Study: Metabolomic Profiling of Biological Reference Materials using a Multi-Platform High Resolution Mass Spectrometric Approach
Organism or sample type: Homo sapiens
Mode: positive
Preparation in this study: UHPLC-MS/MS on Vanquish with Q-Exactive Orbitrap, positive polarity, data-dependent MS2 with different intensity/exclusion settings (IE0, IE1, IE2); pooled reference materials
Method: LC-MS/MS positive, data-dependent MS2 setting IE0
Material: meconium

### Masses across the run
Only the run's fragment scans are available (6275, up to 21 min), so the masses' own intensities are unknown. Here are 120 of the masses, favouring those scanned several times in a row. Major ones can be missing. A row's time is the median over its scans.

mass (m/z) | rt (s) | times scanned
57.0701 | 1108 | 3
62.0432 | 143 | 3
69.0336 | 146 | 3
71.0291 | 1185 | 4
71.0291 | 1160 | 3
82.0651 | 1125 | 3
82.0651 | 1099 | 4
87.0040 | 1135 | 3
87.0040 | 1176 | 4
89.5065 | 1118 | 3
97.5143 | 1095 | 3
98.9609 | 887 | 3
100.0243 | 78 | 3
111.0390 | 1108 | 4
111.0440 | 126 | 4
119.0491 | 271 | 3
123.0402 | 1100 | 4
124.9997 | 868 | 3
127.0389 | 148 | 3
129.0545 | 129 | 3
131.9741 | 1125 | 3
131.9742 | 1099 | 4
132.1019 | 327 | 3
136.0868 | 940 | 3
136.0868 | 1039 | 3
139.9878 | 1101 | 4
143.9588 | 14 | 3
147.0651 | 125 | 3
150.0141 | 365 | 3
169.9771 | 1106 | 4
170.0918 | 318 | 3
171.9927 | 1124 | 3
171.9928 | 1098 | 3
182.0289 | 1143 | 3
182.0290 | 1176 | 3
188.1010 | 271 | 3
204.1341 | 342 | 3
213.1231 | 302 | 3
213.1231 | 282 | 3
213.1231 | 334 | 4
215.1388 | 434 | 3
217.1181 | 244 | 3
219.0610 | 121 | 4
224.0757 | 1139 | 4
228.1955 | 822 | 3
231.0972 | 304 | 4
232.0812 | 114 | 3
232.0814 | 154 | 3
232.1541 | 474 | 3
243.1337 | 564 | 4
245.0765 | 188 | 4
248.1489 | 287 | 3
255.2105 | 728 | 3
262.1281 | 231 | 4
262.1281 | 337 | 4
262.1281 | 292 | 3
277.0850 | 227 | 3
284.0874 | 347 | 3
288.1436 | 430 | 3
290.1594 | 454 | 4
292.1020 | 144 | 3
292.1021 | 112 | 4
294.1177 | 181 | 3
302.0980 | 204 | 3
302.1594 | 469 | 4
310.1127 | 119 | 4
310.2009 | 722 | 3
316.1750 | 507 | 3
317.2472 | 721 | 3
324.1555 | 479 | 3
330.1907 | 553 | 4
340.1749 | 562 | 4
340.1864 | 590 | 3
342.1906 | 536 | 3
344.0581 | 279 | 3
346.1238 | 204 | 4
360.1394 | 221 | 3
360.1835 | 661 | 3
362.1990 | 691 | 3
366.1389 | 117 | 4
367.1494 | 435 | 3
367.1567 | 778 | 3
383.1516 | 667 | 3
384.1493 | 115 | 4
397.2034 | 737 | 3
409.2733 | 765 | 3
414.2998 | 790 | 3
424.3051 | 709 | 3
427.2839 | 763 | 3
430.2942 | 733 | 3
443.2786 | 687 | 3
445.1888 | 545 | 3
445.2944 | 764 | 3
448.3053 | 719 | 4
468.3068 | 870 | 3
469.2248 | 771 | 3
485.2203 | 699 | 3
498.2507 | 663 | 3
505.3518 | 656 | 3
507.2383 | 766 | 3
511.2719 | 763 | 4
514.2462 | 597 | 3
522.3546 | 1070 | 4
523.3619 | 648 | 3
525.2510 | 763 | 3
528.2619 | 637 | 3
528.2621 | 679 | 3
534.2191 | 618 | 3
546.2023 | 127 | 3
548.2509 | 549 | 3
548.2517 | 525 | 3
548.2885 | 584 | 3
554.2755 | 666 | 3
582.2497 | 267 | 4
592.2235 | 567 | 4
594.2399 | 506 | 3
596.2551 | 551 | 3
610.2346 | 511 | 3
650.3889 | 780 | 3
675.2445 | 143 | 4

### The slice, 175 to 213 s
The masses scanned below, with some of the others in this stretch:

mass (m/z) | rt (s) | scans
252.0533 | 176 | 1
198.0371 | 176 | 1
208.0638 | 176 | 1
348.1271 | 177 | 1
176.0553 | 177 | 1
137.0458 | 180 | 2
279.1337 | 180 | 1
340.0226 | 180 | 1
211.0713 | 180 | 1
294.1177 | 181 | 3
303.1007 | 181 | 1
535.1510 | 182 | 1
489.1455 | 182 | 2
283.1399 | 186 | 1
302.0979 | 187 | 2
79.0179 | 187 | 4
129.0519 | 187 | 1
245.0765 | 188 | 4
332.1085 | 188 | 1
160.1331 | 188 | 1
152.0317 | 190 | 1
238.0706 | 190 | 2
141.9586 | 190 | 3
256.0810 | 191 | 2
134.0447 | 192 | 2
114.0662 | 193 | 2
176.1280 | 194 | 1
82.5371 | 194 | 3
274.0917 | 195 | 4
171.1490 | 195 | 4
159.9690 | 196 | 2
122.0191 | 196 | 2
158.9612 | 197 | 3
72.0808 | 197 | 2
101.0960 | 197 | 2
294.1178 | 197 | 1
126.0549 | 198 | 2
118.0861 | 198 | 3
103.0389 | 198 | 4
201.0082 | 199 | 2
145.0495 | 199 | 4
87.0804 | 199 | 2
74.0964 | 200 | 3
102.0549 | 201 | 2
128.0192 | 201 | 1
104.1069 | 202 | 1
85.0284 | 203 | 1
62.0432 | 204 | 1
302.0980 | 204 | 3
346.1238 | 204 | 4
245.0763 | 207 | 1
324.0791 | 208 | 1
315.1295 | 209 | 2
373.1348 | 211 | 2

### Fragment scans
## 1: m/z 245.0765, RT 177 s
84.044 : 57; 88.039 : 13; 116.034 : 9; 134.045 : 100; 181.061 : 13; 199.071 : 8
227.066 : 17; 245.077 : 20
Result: Ion formula C9H13N2O6+; adduct and structure open. Estimated probability 1.00.
Fragment ions: 84.044 C4H6NO+; 88.039 C3H6NO2+; 116.034 C4H6NO3+; 134.045 C4H8NO4+; 181.061 C8H9N2O3+ loss of CH2O2 + H2O; 199.071 C8H11N2O4+ loss of CH2O2; 227.066 C9H11N2O5+ loss of H2O; 245.077 C9H13N2O6+ precursor

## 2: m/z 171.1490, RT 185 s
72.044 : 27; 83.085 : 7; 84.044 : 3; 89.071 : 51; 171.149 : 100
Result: C9H19N2O+; most likely C9H18N2O as [M+H]+. No structure assigned. Estimated probability 0.90.
Ranked candidates for C9H18N2O [M+H]+: 0.28 3-Cyclohexyl-1,1-dimethylurea, CN(C)C(=O)NC1CCCCC1; 0.72 not listed
Fragment ions: 72.044 C3H6NO+ loss of C6H13N; 83.085 C6H11+ loss of C3H8N2O; 84.044 C4H6NO+ loss of C5H13N; 89.071 C3H9N2O+ loss of C6H10; 171.149 C9H19N2O+ precursor

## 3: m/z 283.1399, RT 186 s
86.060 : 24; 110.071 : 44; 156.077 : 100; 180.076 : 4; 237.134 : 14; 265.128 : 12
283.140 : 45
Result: [M+H]+ of C12H18N4O4; best candidate, uncertain: CC(=O)NCCCC(=O)NC(Cc1cnc[nH]1)C(=O)O. Estimated probability 0.57. Class: Carboxylic acids and derivatives.
Ranked candidates for C12H18N4O4 [M+H]+: 0.57 CC(=O)NCCCC(=O)NC(Cc1cnc[nH]1)C(=O)O; 0.43 not listed
Fragment ions: 86.060 C4H8NO+; 110.071 C5H8N3+; 156.077 C6H10N3O2+; 180.076 C8H10N3O2+; 237.134 C11H17N4O2+ loss of CH2O2; 283.140 C12H19N4O4+ precursor

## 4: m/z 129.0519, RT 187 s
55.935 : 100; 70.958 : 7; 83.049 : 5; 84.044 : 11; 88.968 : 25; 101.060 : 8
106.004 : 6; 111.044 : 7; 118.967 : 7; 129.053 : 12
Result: Tentative composition C4H10NaO3+. This ion alone may not settle the call.

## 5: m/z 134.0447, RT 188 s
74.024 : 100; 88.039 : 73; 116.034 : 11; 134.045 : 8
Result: Likely Aspartic acid, NC(CC(=O)O)C(=O)O or a close isomer (C4H7NO4, [M+H]+). Estimated probability 0.85. Class: Carboxylic acids and derivatives.
Ranked candidates for C4H7NO4 [M+H]+: 0.48 Aspartic acid, NC(CC(=O)O)C(=O)O; 0.52 not listed
Fragment ions: 74.024 C2H4NO2+ loss of C2H4O2; 88.039 C3H6NO2+ loss of CH2O2; 116.034 C4H6NO3+ loss of H2O; 134.045 C4H8NO4+ precursor

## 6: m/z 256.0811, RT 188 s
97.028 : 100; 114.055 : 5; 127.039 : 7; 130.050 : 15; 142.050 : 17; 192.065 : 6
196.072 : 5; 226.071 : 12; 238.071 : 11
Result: Ion formula C11H14NO6+; adduct and structure open. Estimated probability 0.99. Class: Carboxylic acids and derivatives.
Fragment ions: 97.028 C5H5O2+; 114.055 C5H8NO2+; 127.039 C6H7O3+; 130.050 C5H8NO3+; 142.050 C6H8NO3+; 192.065 C10H10NO3+ loss of CH2O2 + H2O; 226.071 C10H12NO5+ loss of CH2O; 238.071 C11H12NO5+ loss of H2O

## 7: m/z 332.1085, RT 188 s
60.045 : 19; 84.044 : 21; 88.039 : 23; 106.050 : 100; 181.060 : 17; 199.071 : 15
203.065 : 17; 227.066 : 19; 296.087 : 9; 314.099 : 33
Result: C12H18N3O8+; most likely C12H17N3O8 as [M+H]+. No structure assigned. Estimated probability 0.86.
Ranked candidates: 0.08 Glu-Asp-Ser, NC(CCC(=O)O)C(=O)NC(CC(=O)O)C(=O)NC(CO)C(=O)O as [M+H-H2O]+; 0.05 O=C(O)CC(NC(=O)C1CCC(=O)N1)C(=O)NC(CO)C(=O)O as [M+H]+ (in silico); 0.87 not listed
Fragment ions: 60.045 C2H6NO+; 84.044 C4H6NO+; 88.039 C3H6NO2+; 106.050 C3H8NO3+; 181.060 C8H9N2O3+; 199.071 C8H11N2O4+; 227.066 C9H11N2O5+; 296.087 C12H14N3O6+ loss of 2 H2O; 314.099 C12H16N3O7+ loss of H2O

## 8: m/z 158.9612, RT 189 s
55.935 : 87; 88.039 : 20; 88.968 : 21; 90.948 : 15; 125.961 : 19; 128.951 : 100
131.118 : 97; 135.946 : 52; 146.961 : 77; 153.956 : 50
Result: Likely inorganic or metal-containing ion. Estimated probability 0.80.

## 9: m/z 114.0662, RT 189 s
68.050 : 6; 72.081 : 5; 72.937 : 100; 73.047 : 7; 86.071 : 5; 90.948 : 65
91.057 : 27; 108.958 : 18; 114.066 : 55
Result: Ion formula C4H8N3O+; adduct and structure open. This scan alone may not settle the call. Much of the strong signal is not assigned to this ion.

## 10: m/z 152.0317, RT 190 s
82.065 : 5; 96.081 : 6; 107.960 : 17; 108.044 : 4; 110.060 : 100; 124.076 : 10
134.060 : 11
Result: Ion formula C5H7NNaO3+; adduct and structure open. This ion alone may not settle the call.

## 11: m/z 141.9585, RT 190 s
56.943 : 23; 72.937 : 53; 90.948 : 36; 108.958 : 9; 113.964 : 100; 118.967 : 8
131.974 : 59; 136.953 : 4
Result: Likely inorganic or metal-containing ion. Estimated probability 0.80.

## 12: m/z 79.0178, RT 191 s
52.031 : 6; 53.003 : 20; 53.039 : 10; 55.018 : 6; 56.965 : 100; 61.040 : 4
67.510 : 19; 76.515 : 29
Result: Ion formula C5H3O+; adduct and structure open. May be an in-source fragment. Much of the strong signal is not assigned to this ion.

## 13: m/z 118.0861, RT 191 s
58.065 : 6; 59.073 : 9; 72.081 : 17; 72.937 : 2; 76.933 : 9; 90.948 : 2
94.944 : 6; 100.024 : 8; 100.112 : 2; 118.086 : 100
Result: Ion formula C5H12NO2+; adduct and structure open. Estimated probability 1.00. Class: Carboxylic acids and derivatives.
Fragment ions: 58.065 C3H8N+ loss of C2H4O2; 72.081 C4H10N+ loss of CH2O2; 118.086 C5H12NO2+ precursor

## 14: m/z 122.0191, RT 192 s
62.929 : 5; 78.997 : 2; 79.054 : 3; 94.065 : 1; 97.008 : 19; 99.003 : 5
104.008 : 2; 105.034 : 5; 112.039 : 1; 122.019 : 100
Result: Losses from the precursor: H2O to 104.008.

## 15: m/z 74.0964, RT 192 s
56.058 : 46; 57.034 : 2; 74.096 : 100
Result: Ion formula C4H12N+; adduct and structure open.

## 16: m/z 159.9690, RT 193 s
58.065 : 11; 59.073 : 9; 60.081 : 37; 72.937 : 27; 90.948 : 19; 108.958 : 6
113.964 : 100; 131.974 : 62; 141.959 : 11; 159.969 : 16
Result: Likely inorganic or metal-containing ion. Estimated probability 0.80.

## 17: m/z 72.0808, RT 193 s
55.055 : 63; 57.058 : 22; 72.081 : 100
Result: C4H10N+; most likely C4H9N as [M+H]+. No structure assigned. Estimated probability 0.92.
Ranked candidates: 0.19 Pyrrolidine, C1CCNC1 as [M+H]+; 0.05 1-amino-2-methylpropan-2-ol, CC(C)(O)CN as [M+H-H2O]+; 0.76 not listed
Fragment ions: 55.055 C4H7+ loss of NH3; 72.081 C4H10N+ precursor

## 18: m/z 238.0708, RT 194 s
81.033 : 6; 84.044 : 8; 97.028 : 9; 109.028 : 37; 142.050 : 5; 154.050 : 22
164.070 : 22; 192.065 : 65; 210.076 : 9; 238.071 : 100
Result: Ion formula C11H12NO5+; adduct and structure open. Estimated probability 1.00. Class: Carboxylic acids and derivatives.
Fragment ions: 81.033 C5H5O+; 84.044 C4H6NO+; 97.028 C5H5O2+; 109.028 C6H5O2+; 142.050 C6H8NO3+ loss of C5H4O2; 154.050 C7H8NO3+ loss of C4H4O2; 164.070 C9H10NO2+ loss of C2H2O3; 192.065 C10H10NO3+ loss of CH2O2; 210.076 C10H12NO4+ loss of CO; 238.071 C11H12NO5+ precursor

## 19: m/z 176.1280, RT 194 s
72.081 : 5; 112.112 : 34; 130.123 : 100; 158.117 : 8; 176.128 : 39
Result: C8H18NO3+; most likely C8H17NO3 as [M+H]+. No structure assigned. Estimated probability 1.00. Class: Carboxylic acids and derivatives.
Ranked candidates for C8H17NO3 [M+H]+: 0.29 2-(1-hydroxypropan-2-ylamino)-3-methylbutanoic acid, CC(CO)NC(C(=O)O)C(C)C; 0.71 not listed
Fragment ions: 72.081 C4H10N+; 112.112 C7H14N+ loss of CH2O2 + H2O; 130.123 C7H16NO+ loss of CH2O2; 158.117 C8H16NO2+ loss of H2O; 176.128 C8H18NO3+ precursor

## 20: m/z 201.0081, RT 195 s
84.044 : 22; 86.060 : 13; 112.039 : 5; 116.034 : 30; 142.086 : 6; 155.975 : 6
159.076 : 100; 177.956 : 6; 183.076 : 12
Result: Likely inorganic or metal-containing ion. This scan alone may not settle the call. Estimated probability 0.78.

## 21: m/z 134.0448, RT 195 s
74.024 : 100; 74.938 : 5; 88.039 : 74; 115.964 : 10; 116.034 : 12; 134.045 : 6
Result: Ion formula C4H8NO4+; adduct and structure open. Estimated probability 1.00. Class: Carboxylic acids and derivatives.
Fragment ions: 74.024 C2H4NO2+ loss of C2H4O2; 88.039 C3H6NO2+ loss of CH2O2; 116.034 C4H6NO3+ loss of H2O; 134.045 C4H8NO4+ precursor

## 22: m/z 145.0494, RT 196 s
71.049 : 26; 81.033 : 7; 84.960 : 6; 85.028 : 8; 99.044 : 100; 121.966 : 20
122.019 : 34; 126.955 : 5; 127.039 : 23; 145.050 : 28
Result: Ion formula C6H9O4+; adduct and structure open. Estimated probability 1.00.
Fragment ions: 71.049 C4H7O+ loss of C2H2O3; 81.033 C5H5O+ loss of CH2O2 + H2O; 85.028 C4H5O2+ loss of C2H4O2; 99.044 C5H7O2+ loss of CH2O2; 127.039 C6H7O3+ loss of H2O; 145.050 C6H9O4+ precursor

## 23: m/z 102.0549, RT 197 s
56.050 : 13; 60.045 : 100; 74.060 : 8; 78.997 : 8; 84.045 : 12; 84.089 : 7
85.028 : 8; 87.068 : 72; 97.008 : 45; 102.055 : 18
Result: Ion formula C4H8NO2+; adduct and structure open. May be an in-source fragment. Estimated probability 1.00.
Fragment ions: 56.050 C3H6N+ loss of CH2O2; 60.045 C2H6NO+ loss of C2H2O; 74.060 C3H8NO+ loss of CO; 84.045 C4H6NO+ loss of H2O; 85.028 C4H5O2+ loss of NH3; 102.055 C4H8NO2+ precursor

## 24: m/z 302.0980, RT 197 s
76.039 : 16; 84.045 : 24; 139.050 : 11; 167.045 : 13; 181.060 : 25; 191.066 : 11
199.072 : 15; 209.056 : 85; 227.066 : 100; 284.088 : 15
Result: Ion formula C11H16N3O7+; adduct and structure open. Estimated probability 0.99.
Fragment ions: 76.039 C2H6NO2+; 84.045 C4H6NO+; 139.050 C6H7N2O2+; 167.045 C7H7N2O3+; 181.060 C8H9N2O3+; 191.066 C6H11N2O5+; 199.072 C8H11N2O4+; 209.056 C9H9N2O4+ loss of C2H7NO3; 227.066 C9H11N2O5+ loss of C2H5NO2; 284.088 C11H14N3O6+ loss of H2O

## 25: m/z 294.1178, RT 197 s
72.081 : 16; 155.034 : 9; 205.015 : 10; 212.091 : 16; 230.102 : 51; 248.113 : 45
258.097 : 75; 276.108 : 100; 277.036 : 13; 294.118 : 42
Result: C11H20NO8+; most likely C11H19NO8 as [M+H]+. No structure assigned. Estimated probability 0.98. Class: Carboxylic acids and derivatives.
Ranked candidates for C11H19NO8 [M+H]+: 0.22 CC(C)C(NC(=O)C1OC(O)C(O)C(O)C1O)C(=O)O (in silico); 0.78 not listed
Fragment ions: 72.081 C4H10N+; 155.034 C7H7O4+; 212.091 C10H14NO4+; 230.102 C10H16NO5+ loss of CH2O2 + H2O; 248.113 C10H18NO6+ loss of CH2O2; 258.097 C11H16NO6+ loss of 2 H2O; 276.108 C11H18NO7+ loss of H2O; 294.118 C11H20NO8+ precursor

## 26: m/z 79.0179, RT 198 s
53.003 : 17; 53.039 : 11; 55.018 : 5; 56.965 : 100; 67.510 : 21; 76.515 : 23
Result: Tentative composition C5H3O+. This ion alone may not settle the call. Much of the strong signal is not assigned to this ion.

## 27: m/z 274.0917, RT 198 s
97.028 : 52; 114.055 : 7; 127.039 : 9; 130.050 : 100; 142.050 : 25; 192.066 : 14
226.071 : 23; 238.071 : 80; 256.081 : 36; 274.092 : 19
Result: Ion formula C11H16NO7+; adduct and structure open. Estimated probability 0.99. Class: Carboxylic acids and derivatives.
Ranked candidates for C11H17NO8 [M+H-H2O]+: 0.12 N-Fructosyl pyroglutamate, O=C(O)C1CCC(=O)N1CC1(O)OC(CO)C(O)C1O; 0.07 O=C(O)C1CCC(=O)N1CC1(O)OCC(O)C(O)C1O; 0.04 O=C(CN1C(=O)CCC1C(=O)O)C(O)C(O)C(O)CO; 0.77 not listed
Fragment ions: 97.028 C5H5O2+; 114.055 C5H8NO2+; 127.039 C6H7O3+; 130.050 C5H8NO3+; 142.050 C6H8NO3+; 192.066 C10H10NO3+; 226.071 C10H12NO5+ loss of CH4O2; 238.071 C11H12NO5+ loss of 2 H2O; 256.081 C11H14NO6+ loss of H2O; 274.092 C11H16NO7+ precursor

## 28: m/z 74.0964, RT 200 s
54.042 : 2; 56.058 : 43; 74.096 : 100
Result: Ion formula C4H12N+; adduct and structure open.

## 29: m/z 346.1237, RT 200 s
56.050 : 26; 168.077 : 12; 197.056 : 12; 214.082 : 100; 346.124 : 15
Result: [M+H]+ of C13H19N3O8; best candidate, uncertain: 3-(3-amino-3-carboxypropyl)uridine, NC(CCn1c(=O)ccn(C2OC(CO)C(O)C2O)c1=O)C(=O)O. Estimated probability 0.66.
Ranked candidates for C13H19N3O8 [M+H]+: 0.66 3-(3-amino-3-carboxypropyl)uridine, NC(CCn1c(=O)ccn(C2OC(CO)C(O)C2O)c1=O)C(=O)O; 0.34 not listed
Fragment ions: 56.050 C3H6N+; 168.077 C7H10N3O2+; 197.056 C8H9N2O4+; 214.082 C8H12N3O4+; 346.124 C13H20N3O8+ precursor

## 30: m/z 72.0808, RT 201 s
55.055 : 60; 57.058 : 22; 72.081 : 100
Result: C4H10N+; most likely C4H9N as [M+H]+. No structure assigned. Estimated probability 0.92.
Ranked candidates: 0.19 Pyrrolidine, C1CCNC1 as [M+H]+; 0.05 1-amino-2-methylpropan-2-ol, CC(C)(O)CN as [M+H-H2O]+; 0.76 not listed
Fragment ions: 55.055 C4H7+ loss of NH3; 72.081 C4H10N+ precursor

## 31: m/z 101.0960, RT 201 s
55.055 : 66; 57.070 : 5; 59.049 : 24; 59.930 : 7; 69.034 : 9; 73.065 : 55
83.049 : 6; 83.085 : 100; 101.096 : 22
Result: C6H13O+; most likely C6H12O as [M+H]+. No structure assigned. Estimated probability 0.79.
Fragment ions: 55.055 C4H7+ loss of C2H6O; 57.070 C4H9+ loss of C2H4O; 59.049 C3H7O+ loss of C3H6; 73.065 C4H9O+ loss of C2H4; 83.085 C6H11+ loss of H2O; 101.096 C6H13O+ precursor

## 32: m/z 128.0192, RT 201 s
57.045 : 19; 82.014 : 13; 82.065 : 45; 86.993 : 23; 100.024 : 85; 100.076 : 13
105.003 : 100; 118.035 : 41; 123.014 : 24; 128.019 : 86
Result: Likely magnesium adduct ion: MgC3H6NO3+. Estimated probability 0.67.

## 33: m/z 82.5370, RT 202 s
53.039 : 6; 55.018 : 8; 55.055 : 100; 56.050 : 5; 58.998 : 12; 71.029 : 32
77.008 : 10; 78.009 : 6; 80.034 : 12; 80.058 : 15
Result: No confident match or formula.

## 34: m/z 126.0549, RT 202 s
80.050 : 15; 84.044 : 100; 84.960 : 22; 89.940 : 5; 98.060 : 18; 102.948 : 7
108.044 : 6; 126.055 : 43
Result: Ion formula C6H8NO2+; adduct and structure open. Estimated probability 0.95.
Fragment ions: 80.050 C5H6N+ loss of CH2O2; 84.044 C4H6NO+ loss of C2H2O; 98.060 C5H8NO+ loss of CO; 108.044 C6H6NO+ loss of H2O; 126.055 C6H8NO2+ precursor

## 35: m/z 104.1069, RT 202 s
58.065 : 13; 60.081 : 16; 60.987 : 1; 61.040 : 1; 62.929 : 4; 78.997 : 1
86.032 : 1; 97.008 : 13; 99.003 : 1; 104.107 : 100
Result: Tentatively Choline, C[N+](C)(C)CCO or a related isomer (C5H14NO, [M]+). Estimated probability 0.68. Class: Organonitrogen compounds.
Ranked candidates for C5H14NO [M]+: 0.46 Choline, C[N+](C)(C)CCO; 0.54 not listed
Fragment ions: 58.065 C3H8N+ loss of C2H6O; 60.081 C3H10N+ loss of C2H4O; 104.107 C5H14NO+ precursor

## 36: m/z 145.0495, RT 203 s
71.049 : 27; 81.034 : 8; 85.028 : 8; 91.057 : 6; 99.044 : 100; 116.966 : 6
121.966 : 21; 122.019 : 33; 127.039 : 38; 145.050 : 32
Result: Ion formula C6H9O4+; adduct and structure open. Estimated probability 1.00.
Fragment ions: 71.049 C4H7O+ loss of C2H2O3; 81.034 C5H5O+ loss of CH2O2 + H2O; 85.028 C4H5O2+ loss of C2H4O2; 99.044 C5H7O2+ loss of CH2O2; 127.039 C6H7O3+ loss of H2O; 145.050 C6H9O4+ precursor

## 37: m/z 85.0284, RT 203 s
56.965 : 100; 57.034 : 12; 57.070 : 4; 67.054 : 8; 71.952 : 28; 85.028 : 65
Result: C4H5O2+; most likely C4H4O2 as [M+H]+. No structure assigned.

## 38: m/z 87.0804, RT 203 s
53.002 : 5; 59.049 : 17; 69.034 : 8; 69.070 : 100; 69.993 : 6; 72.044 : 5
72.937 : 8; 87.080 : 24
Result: C5H11O+; most likely C5H10O as [M+H]+. No structure assigned. Estimated probability 0.99. Class: Organooxygen compounds.
Ranked candidates for C5H10O [M+H]+: 0.19 Cyclopentanol, OC1CCCC1; 0.05 2-methyl-3-buten-2-ol, C=CC(C)(C)O; 0.76 not listed
Fragment ions: 59.049 C3H7O+ loss of C2H4; 69.070 C5H9+ loss of H2O; 87.080 C5H11O+ precursor

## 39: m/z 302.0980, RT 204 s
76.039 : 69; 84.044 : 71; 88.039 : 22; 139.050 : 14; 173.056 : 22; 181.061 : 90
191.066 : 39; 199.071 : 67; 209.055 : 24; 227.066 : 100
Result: C11H16N3O7+; most likely C11H15N3O7 as [M+H]+. No structure assigned. Estimated probability 0.83.
Ranked candidates: 0.13 Glutamyl-aspartyl-glycine, NC(CCC(=O)O)C(=O)NC(CC(=O)O)C(=O)NCC(=O)O as [M+H-H2O]+; 0.06 O=C(O)CNC(=O)C(CC(=O)O)NC(=O)C1CCC(=O)N1 as [M+H]+ (in silico); 0.81 not listed
Fragment ions: 76.039 C2H6NO2+; 84.044 C4H6NO+; 88.039 C3H6NO2+; 139.050 C6H7N2O2+; 173.056 C6H9N2O4+; 181.061 C8H9N2O3+; 191.066 C6H11N2O5+; 199.071 C8H11N2O4+; 209.055 C9H9N2O4+ loss of C2H7NO3; 227.066 C9H11N2O5+ loss of C2H5NO2

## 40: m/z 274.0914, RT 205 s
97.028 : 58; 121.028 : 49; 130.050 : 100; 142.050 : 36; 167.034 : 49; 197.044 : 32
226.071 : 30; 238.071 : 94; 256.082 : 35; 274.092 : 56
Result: Ion formula C11H16NO7+; adduct and structure open. Estimated probability 1.00.
Fragment ions: 97.028 C5H5O2+; 121.028 C7H5O2+; 130.050 C5H8NO3+; 142.050 C6H8NO3+; 167.034 C8H7O4+; 197.044 C9H9O5+ loss of C2H7NO2; 226.071 C10H12NO5+ loss of CH4O2; 238.071 C11H12NO5+ loss of 2 H2O; 256.082 C11H14NO6+ loss of H2O; 274.092 C11H16NO7+ precursor

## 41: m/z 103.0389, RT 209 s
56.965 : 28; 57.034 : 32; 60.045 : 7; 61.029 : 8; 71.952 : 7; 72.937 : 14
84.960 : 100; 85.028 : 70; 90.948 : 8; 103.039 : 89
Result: C4H7O3+; most likely C4H6O3 as [M+H]+. No structure assigned.

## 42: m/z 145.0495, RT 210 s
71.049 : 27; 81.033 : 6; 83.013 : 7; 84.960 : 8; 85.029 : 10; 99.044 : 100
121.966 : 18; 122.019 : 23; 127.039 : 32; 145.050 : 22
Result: Ion formula C6H9O4+; adduct and structure open. Estimated probability 1.00.
Fragment ions: 71.049 C4H7O+ loss of C2H2O3; 81.033 C5H5O+ loss of CH2O2 + H2O; 83.013 C4H3O2+ loss of C2H6O2; 85.029 C4H5O2+ loss of C2H4O2; 99.044 C5H7O2+ loss of CH2O2; 127.039 C6H7O3+ loss of H2O; 145.050 C6H9O4+ precursor

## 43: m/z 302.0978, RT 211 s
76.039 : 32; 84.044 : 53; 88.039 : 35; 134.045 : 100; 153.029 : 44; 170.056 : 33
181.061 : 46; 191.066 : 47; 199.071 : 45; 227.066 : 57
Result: C11H16N3O7+; most likely C11H15N3O7 as [M+H]+. No structure assigned. Estimated probability 0.93.
Ranked candidates for C11H15N3O7 [M+H]+: 0.15 O=C(O)CC(NC(=O)CNC(=O)C1CCC(=O)N1)C(=O)O (in silico); 0.85 not listed
Fragment ions: 76.039 C2H6NO2+; 84.044 C4H6NO+; 88.039 C3H6NO2+; 134.045 C4H8NO4+; 153.029 C6H5N2O3+; 170.056 C6H8N3O3+; 181.061 C8H9N2O3+; 191.066 C6H11N2O5+; 199.071 C8H11N2O4+; 227.066 C9H11N2O5+ loss of C2H5NO2

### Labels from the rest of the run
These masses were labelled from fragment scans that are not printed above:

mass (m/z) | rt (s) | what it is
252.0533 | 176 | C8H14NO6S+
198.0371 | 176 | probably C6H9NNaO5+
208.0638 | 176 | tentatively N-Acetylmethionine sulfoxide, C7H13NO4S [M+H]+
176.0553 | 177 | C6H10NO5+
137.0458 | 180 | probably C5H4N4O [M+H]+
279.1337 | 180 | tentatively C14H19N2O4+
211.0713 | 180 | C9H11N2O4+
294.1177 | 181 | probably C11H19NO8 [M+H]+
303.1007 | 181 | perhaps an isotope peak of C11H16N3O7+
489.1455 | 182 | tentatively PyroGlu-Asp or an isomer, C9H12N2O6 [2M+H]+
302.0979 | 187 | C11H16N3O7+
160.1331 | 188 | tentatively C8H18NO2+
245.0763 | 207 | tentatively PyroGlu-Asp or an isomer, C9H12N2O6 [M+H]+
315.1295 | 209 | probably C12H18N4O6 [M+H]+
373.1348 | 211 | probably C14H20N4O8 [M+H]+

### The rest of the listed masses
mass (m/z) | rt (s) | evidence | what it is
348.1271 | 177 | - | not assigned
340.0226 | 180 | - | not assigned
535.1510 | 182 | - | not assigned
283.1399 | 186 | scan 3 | tentatively CC(=O)NCCCC(=O)NC(Cc1cnc[nH]1)C(=O)O, C12H18N4O4 [M+H]+
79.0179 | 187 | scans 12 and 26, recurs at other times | probably C5H3O+ (the spectrum may be mixed) (perhaps background, or a peak's tail)
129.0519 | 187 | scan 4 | tentatively C4H10NaO3+
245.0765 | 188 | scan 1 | C9H13N2O6+
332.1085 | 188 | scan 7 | probably C12H17N3O8 [M+H]+
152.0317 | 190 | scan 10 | probably C5H7NNaO3+
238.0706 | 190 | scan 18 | C11H12NO5+
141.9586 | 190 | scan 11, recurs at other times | probably an inorganic or metal-containing ion (perhaps background, or a peak's tail)
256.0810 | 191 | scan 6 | C11H14NO6+
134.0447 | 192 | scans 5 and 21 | likely Aspartic acid or an isomer, C4H7NO4 [M+H]+
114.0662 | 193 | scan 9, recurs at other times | probably C4H8N3O+ (the spectrum may be mixed) (perhaps background, or a peak's tail)
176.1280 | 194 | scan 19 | probably C8H17NO3 [M+H]+
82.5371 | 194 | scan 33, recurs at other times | not assigned (perhaps background, or a peak's tail)
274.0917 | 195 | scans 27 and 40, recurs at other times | C11H16NO7+ (perhaps background, or a peak's tail)
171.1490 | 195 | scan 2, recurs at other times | probably C9H18N2O [M+H]+ (perhaps background, or a peak's tail)
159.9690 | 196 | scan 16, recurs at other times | probably an inorganic or metal-containing ion (perhaps background, or a peak's tail)
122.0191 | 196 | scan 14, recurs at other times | not assigned (perhaps background, or a peak's tail)
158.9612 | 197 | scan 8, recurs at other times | probably an inorganic or metal-containing ion (perhaps background, or a peak's tail)
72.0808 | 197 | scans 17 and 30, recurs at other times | probably C4H9N [M+H]+ (perhaps background, or a peak's tail)
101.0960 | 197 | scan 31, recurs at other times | probably C6H12O [M+H]+ (perhaps background, or a peak's tail)
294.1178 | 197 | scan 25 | probably C11H19NO8 [M+H]+
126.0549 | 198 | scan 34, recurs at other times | C6H8NO2+ (perhaps background, or a peak's tail)
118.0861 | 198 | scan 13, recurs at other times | C5H12NO2+ (perhaps background, or a peak's tail)
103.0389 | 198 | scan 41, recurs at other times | probably C4H6O3 [M+H]+ (perhaps background, or a peak's tail)
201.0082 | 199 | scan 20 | probably an inorganic or metal-containing ion
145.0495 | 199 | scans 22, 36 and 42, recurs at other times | C6H9O4+ (perhaps background, or a peak's tail)
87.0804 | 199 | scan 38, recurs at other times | probably C5H10O [M+H]+ (perhaps background, or a peak's tail)
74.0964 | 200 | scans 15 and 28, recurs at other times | probably C4H12N+ (perhaps background, or a peak's tail)
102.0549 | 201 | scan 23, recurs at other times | C4H8NO2+ (perhaps background, or a peak's tail)
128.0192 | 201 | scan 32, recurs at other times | probably a magnesium adduct ion (perhaps background, or a peak's tail)
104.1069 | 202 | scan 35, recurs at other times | tentatively Choline or an isomer, C5H14NO [M]+ (perhaps background, or a peak's tail)
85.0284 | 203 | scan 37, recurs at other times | probably C4H4O2 [M+H]+ (perhaps background, or a peak's tail)
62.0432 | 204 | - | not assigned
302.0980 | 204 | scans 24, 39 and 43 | probably C11H15N3O7 [M+H]+
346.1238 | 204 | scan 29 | tentatively 3-(3-amino-3-carboxypropyl)uridine, C13H19N3O8 [M+H]+
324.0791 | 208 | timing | probably [M+Na]+ of the molecule that gives 302.0980 (C11H15N3O7)

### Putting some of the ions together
- At 204 s, 2 masses probably come from one molecule, C11H15N3O7: 302.0980 [M+H]+ and 324.0791 [M+Na]+.